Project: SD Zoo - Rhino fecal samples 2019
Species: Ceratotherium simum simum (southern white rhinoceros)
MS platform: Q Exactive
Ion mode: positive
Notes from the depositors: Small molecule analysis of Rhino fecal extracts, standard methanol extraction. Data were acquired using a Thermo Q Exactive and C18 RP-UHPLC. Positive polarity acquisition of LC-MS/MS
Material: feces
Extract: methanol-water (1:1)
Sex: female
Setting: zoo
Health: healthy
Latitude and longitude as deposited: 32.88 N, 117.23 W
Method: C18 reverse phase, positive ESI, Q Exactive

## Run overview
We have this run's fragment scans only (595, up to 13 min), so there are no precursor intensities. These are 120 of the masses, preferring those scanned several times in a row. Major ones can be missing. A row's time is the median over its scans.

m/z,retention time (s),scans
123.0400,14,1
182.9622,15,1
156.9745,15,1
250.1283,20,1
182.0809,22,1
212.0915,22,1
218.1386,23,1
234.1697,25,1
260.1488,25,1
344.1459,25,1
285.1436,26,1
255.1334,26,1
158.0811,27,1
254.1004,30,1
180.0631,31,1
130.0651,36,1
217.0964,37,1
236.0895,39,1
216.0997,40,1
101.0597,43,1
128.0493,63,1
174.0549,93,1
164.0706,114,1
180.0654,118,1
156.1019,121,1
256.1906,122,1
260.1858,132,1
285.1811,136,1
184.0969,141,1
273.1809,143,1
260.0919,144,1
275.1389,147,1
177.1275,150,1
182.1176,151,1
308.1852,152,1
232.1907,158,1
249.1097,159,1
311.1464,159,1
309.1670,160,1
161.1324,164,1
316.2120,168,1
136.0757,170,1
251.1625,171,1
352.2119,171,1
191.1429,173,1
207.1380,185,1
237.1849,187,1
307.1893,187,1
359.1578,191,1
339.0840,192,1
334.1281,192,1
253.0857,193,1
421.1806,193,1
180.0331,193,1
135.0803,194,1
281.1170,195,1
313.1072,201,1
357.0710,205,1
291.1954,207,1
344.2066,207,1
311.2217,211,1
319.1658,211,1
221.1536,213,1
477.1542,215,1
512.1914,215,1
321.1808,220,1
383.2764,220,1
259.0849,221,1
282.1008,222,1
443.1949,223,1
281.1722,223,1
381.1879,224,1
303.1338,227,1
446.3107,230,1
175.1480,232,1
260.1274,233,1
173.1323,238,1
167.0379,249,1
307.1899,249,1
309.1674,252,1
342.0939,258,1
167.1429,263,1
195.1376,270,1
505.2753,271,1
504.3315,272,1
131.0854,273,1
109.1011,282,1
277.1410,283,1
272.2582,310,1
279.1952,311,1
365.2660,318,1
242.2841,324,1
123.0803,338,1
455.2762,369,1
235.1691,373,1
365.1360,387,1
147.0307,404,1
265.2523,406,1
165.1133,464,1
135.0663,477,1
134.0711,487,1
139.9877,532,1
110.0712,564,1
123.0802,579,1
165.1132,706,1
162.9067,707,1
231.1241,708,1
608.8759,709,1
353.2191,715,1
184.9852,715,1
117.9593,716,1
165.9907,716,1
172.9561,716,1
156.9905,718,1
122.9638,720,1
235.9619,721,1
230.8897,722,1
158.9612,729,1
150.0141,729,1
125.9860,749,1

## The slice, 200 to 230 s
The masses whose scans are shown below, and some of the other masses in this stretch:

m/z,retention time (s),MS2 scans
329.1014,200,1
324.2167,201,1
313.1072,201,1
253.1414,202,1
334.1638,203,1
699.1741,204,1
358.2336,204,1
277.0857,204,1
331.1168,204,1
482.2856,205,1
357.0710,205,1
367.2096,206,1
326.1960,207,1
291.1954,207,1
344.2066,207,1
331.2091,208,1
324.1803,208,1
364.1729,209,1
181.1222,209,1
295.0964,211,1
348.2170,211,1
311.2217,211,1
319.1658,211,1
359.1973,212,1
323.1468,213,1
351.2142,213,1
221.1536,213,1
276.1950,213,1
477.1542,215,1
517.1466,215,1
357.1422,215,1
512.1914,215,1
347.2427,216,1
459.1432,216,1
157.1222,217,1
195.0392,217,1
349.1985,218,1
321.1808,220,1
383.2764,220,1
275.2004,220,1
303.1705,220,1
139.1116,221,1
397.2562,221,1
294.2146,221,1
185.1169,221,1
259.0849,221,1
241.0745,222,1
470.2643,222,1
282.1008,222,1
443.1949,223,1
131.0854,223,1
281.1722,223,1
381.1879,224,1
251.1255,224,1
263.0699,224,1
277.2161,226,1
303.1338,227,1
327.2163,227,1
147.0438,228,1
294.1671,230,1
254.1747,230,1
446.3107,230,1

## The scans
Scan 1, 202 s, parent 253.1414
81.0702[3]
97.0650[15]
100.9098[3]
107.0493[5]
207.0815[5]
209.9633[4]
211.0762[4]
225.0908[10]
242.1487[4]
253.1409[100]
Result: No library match. No formula scored well. Low-mass fragments fit 97.0650 C6H9O+, 81.0702 C6H9+.

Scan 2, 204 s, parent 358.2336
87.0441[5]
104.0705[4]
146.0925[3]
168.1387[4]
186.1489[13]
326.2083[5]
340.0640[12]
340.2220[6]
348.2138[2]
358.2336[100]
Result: Tentative composition C17H32N3O5+. This scan alone may not settle the call. (p = 0.79).
Peaks: 87.0441 C4H7O2+; 104.0705 C4H10NO2+; 146.0925 C5H12N3O2+; 168.1387 C10H18NO+ (loss of C7H14N2O4); 186.1489 C10H20NO2+ (loss of C7H12N2O3); 326.2083 C16H28N3O4+ (loss of CH4O); 358.2336 C17H32N3O5+ precursor

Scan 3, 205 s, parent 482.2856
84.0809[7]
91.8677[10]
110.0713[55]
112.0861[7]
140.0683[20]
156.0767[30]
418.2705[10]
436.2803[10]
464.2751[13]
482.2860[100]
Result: Likely formula C24H39N3O7 ([M+H]+, ion C24H40N3O7+). (p = 0.84). Class: Carboxylic acids and derivatives.
Peaks: 84.0809 C5H10N+; 110.0713 C5H8N3+; 112.0861 C5H10N3+; 156.0767 C6H10N3O2+; 418.2705 C23H36N3O4+ (loss of CH2O2 + H2O); 436.2803 C23H38N3O5+ (loss of CH2O2); 464.2751 C24H38N3O6+ (loss of H2O); 482.2860 C24H40N3O7+ precursor

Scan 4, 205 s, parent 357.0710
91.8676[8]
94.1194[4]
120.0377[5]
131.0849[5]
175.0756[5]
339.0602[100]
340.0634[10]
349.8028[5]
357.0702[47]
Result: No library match. Candidate ion formulas, none certain: C17H13N2O7+ 0.50. The first would be C17H12N2O7 as [M+H]+. Neutral losses: H2O to 339.0602.

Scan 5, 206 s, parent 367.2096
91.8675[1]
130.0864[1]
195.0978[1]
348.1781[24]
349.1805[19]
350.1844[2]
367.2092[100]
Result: Tentative composition C18H32NaO6+. This scan alone may not settle the call.

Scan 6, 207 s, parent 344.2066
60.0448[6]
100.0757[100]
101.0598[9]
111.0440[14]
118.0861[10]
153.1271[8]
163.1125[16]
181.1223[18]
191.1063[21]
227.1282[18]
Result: Likely formula C17H29NO6 ([M+H]+, ion C17H30NO6+). (p = 0.73).
Peaks: 60.0448 C2H6NO+; 100.0757 C5H10NO+; 101.0598 C5H9O2+; 111.0440 C6H7O2+; 118.0861 C5H12NO2+; 153.1271 C10H17O+ (loss of C7H13NO5); 163.1125 C11H15O+ (loss of C6H15NO5); 181.1223 C11H17O2+ (loss of C6H13NO4); 227.1282 C12H19O4+ (loss of C5H11NO2)

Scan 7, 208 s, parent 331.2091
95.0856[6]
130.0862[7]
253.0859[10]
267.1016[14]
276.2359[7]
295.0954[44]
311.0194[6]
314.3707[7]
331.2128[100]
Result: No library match. No formula scored well. Low-mass fragments fit 130.0862 C6H12NO2+, 95.0856 C7H11+.

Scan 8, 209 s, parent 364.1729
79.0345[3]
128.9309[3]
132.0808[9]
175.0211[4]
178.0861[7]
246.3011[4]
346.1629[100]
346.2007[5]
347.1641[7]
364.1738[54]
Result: Tentative composition C17H27NNaO6+. This scan alone may not settle the call. (p = 0.89).
Peaks: 132.0808 C9H10N+; 178.0861 C10H12NO2+ (loss of C7H15NaO4); 346.1629 C17H25NNaO5+ (loss of H2O); 364.1738 C17H27NNaO6+ precursor

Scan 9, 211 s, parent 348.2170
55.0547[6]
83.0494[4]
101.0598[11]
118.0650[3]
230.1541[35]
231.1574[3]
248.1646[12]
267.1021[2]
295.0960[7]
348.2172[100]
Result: Tentative composition C20H30NO4+. (p = 0.89).
Candidates for C20H30NO4 [M]+, with the chance of each: O=C(O)CCCCCCCC=Cc1cccc[n+]1CCCCC(=O)O (in silico) 0.13; O=C(O)CCCCCCCC=Cc1ccc[n+](CCCCC(=O)O)c1 (in silico) 0.04; something else 0.83
Peaks: 55.0547 C4H7+; 83.0494 C5H7O+; 101.0598 C5H9O2+; 118.0650 C8H8N+; 230.1541 C15H20NO+ (loss of C5H10O3); 248.1646 C15H22NO2+ (loss of C5H8O2); 348.2172 C20H30NO4+ precursor

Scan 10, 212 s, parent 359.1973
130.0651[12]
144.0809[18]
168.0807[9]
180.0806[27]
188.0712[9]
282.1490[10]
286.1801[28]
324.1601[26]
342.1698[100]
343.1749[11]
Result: Likely formula C20H26N2O4 ([M+H]+, ion C20H27N2O4+). (p = 0.75).
Candidates for C20H26N2O4 [M+H]+, with the chance of each: O=C(O)CCCCCCCC1NC(C(=O)O)Cc2c1[nH]c1ccccc21 (in silico) 0.15; something else 0.85
Peaks: 130.0651 C9H8N+; 144.0809 C10H10N+; 168.0807 C12H10N+ (loss of C8H17NO4); 180.0806 C13H10N+ (loss of C7H17NO4); 188.0712 C11H10NO2+ (loss of C9H17NO2); 282.1490 C18H20NO2+ (loss of C2H7NO2); 286.1801 C18H24NO2+ (loss of C2H3NO2); 324.1601 C20H22NO3+ (loss of H2O + NH3); 342.1698 C20H24NO4+ (loss of NH3)

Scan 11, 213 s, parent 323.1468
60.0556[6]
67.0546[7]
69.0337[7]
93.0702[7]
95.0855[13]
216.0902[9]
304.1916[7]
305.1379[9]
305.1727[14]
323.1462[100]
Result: Tentative composition C15H24NaO6+. This scan alone may not settle the call.

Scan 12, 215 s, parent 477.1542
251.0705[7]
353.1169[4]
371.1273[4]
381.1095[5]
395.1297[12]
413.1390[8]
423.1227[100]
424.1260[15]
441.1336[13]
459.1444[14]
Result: Likely formula C27H24O8 ([M+H]+, ion C27H25O8+). (p = 0.90).
Peaks: 251.0705 C16H11O3+; 413.1390 C26H21O5+ (loss of CH2O2 + H2O); 423.1227 C27H19O5+ (loss of 3 H2O); 441.1336 C27H21O6+ (loss of 2 H2O); 459.1444 C27H23O7+ (loss of H2O)

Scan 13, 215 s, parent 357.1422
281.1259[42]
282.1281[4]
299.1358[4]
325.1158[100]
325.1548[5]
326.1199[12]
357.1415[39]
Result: Likely formula C17H22N2O5 ([M+Na]+, ion C17H22N2NaO5+). (p = 0.80). Class: Carboxylic acids and derivatives.
Peaks: 281.1259 C15H18N2NaO2+ (loss of C2H4O3); 299.1358 C15H20N2NaO3+ (loss of C2H2O2); 325.1158 C16H18N2NaO4+ (loss of CH4O); 357.1415 C17H22N2NaO5+ precursor

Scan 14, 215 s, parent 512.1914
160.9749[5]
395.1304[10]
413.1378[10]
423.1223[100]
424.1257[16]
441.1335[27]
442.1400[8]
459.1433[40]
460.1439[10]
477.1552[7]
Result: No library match. Candidate ion formulas, none certain: C27H30NO9+ 0.84. The first would be C27H29NO9 as [M+H]+. Under C27H30NO9+: fragments: 477.1552 C27H25O8+, 459.1433 C27H23O7+, 441.1335 C27H21O6+, 423.1223 C27H19O5+, 413.1378 C26H21O5+.

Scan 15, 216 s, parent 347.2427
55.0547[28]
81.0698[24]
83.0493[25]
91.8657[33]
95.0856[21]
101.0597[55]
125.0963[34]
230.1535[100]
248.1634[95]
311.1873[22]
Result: Tentative composition C18H35O6+. This scan alone may not settle the call.

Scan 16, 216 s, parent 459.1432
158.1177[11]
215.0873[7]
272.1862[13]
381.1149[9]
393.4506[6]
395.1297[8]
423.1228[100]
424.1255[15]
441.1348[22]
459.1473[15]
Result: Comes out with scan 12, and together they fit one molecule, C27H24O8, as [M+H]+ there and [M+H-H2O]+ here. So this ion is probably C27H23O7+.
Peaks: 423.1228 C27H19O5+ (loss of 2 H2O); 459.1473 C27H23O7+ precursor

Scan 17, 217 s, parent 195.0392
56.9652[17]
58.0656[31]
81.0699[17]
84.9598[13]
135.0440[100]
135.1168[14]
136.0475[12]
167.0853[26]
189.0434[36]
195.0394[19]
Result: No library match. No formula scored well.

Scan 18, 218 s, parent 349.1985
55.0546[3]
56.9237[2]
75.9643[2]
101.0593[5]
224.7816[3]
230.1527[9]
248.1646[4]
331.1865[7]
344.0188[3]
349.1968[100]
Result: Ion formula C18H30NaO5+; adduct and structure open. Another ion of the same compound would help confirm this.

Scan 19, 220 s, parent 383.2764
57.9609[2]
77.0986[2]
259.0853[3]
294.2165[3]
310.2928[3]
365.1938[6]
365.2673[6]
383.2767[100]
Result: Tentative composition C20H40NaO5+. This scan alone may not settle the call.

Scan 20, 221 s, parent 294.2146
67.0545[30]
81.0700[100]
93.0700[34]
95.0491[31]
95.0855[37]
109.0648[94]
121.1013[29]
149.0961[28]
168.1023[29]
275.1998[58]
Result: Ion formula C18H29O3+; adduct and structure open. What was isolated is the M+1 isotope of that ion. (p = 0.94)

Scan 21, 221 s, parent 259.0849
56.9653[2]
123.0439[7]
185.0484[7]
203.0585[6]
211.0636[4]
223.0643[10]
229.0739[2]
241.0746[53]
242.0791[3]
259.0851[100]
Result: Likely metal adduct ion. (p = 0.90)

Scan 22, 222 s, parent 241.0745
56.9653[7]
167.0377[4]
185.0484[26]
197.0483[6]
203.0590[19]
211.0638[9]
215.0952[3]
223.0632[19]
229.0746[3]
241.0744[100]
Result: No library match. No formula scored well. Neutral losses: H2O to 223.0632, CH2O to 211.0638.

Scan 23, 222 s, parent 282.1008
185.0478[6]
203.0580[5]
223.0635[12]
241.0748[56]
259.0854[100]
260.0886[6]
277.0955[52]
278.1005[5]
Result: Likely metal adduct ion. (p = 0.75)

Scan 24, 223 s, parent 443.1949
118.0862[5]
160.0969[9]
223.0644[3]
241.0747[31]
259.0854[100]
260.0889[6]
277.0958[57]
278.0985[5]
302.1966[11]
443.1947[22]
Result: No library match. No formula scored well. Low-mass fragments fit 160.0969 C7H14NO3+, 118.0862 C5H12NO2+.

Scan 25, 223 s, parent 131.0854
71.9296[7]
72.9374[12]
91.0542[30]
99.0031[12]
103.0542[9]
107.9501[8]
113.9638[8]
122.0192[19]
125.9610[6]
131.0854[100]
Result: Ion formula C10H11+; adduct and structure open. This scan alone may not settle the call.

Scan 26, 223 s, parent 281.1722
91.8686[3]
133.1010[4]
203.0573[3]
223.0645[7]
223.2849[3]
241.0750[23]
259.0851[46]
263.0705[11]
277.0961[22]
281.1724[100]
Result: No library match. No formula scored well.

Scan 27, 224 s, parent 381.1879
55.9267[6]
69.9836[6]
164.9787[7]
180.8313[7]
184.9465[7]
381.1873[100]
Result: Tentative composition C18H30NaO7+. This scan alone may not settle the call.

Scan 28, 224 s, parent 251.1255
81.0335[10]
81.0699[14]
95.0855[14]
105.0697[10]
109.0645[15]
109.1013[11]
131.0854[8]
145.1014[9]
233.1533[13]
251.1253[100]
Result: Likely formula C12H20O4 ([M+Na]+, ion C12H20NaO4+). (p = 0.75).
Peaks: 81.0335 C5H5O+ (loss of C7H15NaO3); 81.0699 C6H9+ (loss of C6H11NaO4); 95.0855 C7H11+ (loss of C5H9NaO4); 105.0697 C8H9+; 109.0645 C7H9O+ (loss of C5H11NaO3); 109.1013 C8H13+ (loss of C4H7NaO4); 131.0854 C10H11+; 145.1014 C11H13+; 251.1253 C12H20NaO4+ precursor

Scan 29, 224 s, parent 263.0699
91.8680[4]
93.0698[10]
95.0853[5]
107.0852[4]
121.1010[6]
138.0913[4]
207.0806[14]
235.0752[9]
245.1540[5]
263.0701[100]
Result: Tentative composition C17H11O3+.

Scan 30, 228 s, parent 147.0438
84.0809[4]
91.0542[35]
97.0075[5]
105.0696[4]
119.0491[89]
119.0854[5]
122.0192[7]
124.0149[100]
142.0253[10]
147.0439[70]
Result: Ion formula C9H7O2+; adduct and structure open. (p = 0.98).
Peaks: 91.0542 C7H7+ (loss of C2O2); 119.0491 C8H7O+ (loss of CO); 147.0439 C9H7O2+ precursor

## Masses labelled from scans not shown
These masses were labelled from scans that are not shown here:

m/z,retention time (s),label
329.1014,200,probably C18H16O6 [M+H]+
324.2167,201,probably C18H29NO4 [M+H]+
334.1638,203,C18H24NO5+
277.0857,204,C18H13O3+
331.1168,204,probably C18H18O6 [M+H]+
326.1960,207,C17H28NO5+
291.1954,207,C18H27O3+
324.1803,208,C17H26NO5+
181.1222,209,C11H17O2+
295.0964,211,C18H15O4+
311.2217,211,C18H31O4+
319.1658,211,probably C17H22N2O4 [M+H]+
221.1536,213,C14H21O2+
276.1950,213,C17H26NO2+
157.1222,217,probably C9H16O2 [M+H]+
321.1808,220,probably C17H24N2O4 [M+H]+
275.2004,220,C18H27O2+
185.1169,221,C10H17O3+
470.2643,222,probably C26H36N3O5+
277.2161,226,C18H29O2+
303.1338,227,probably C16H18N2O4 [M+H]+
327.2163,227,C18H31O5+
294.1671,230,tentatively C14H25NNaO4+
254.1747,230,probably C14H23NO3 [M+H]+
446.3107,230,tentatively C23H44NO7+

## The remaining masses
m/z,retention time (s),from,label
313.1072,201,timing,probably [M+H-H2O]+ of the molecule that gives 331.1168 (C18H18O6)
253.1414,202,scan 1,not assigned
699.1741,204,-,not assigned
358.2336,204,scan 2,tentatively C17H32N3O5+
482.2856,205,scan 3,probably C24H39N3O7 [M+H]+
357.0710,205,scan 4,not assigned
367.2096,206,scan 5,tentatively C18H32NaO6+
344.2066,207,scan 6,probably C17H29NO6 [M+H]+
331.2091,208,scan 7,not assigned
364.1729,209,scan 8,tentatively C17H27NNaO6+
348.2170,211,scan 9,tentatively C20H30NO4+
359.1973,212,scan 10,probably C20H26N2O4 [M+H]+
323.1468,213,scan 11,tentatively C15H24NaO6+
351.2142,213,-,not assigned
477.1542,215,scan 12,probably C27H24O8 [M+H]+
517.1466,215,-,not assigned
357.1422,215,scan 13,probably C17H22N2O5 [M+Na]+
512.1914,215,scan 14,not assigned
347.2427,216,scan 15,tentatively C18H35O6+
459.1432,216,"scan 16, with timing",probably [M+H-H2O]+ of the molecule that gives 477.1542 (C27H24O8)
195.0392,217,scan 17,not assigned
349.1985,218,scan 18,probably C18H30NaO5+
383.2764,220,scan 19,tentatively C20H40NaO5+
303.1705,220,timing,probably [M+H-H2O]+ of the molecule that gives 321.1808 (C17H24N2O4)
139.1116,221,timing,probably [M+H-H2O]+ of the molecule that gives 157.1222 (C9H16O2)
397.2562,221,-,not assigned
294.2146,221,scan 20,perhaps an isotope peak of C18H29O3+
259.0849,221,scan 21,probably a metal adduct ion
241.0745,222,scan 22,not assigned
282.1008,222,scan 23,probably a metal adduct ion
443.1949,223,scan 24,not assigned
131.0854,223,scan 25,probably C10H11+
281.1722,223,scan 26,not assigned
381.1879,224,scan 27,tentatively C18H30NaO7+
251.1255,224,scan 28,probably C12H20O4 [M+Na]+
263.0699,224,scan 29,tentatively C17H11O3+
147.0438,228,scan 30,C9H7O2+

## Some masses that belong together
- At 204 s, 2 masses probably come from one molecule, C18H18O6: 331.1168 [M+H]+ and 313.1072 [M+H-H2O]+.
- At 215 s, 2 masses probably come from one molecule, C27H24O8: 477.1542 [M+H]+ and 459.1432 [M+H-H2O]+.
- At 217 s, 2 masses probably come from one molecule, C9H16O2: 157.1222 [M+H]+ and 139.1116 [M+H-H2O]+.
- At 220 s, 2 masses probably come from one molecule, C17H24N2O4: 321.1808 [M+H]+ and 303.1705 [M+H-H2O]+.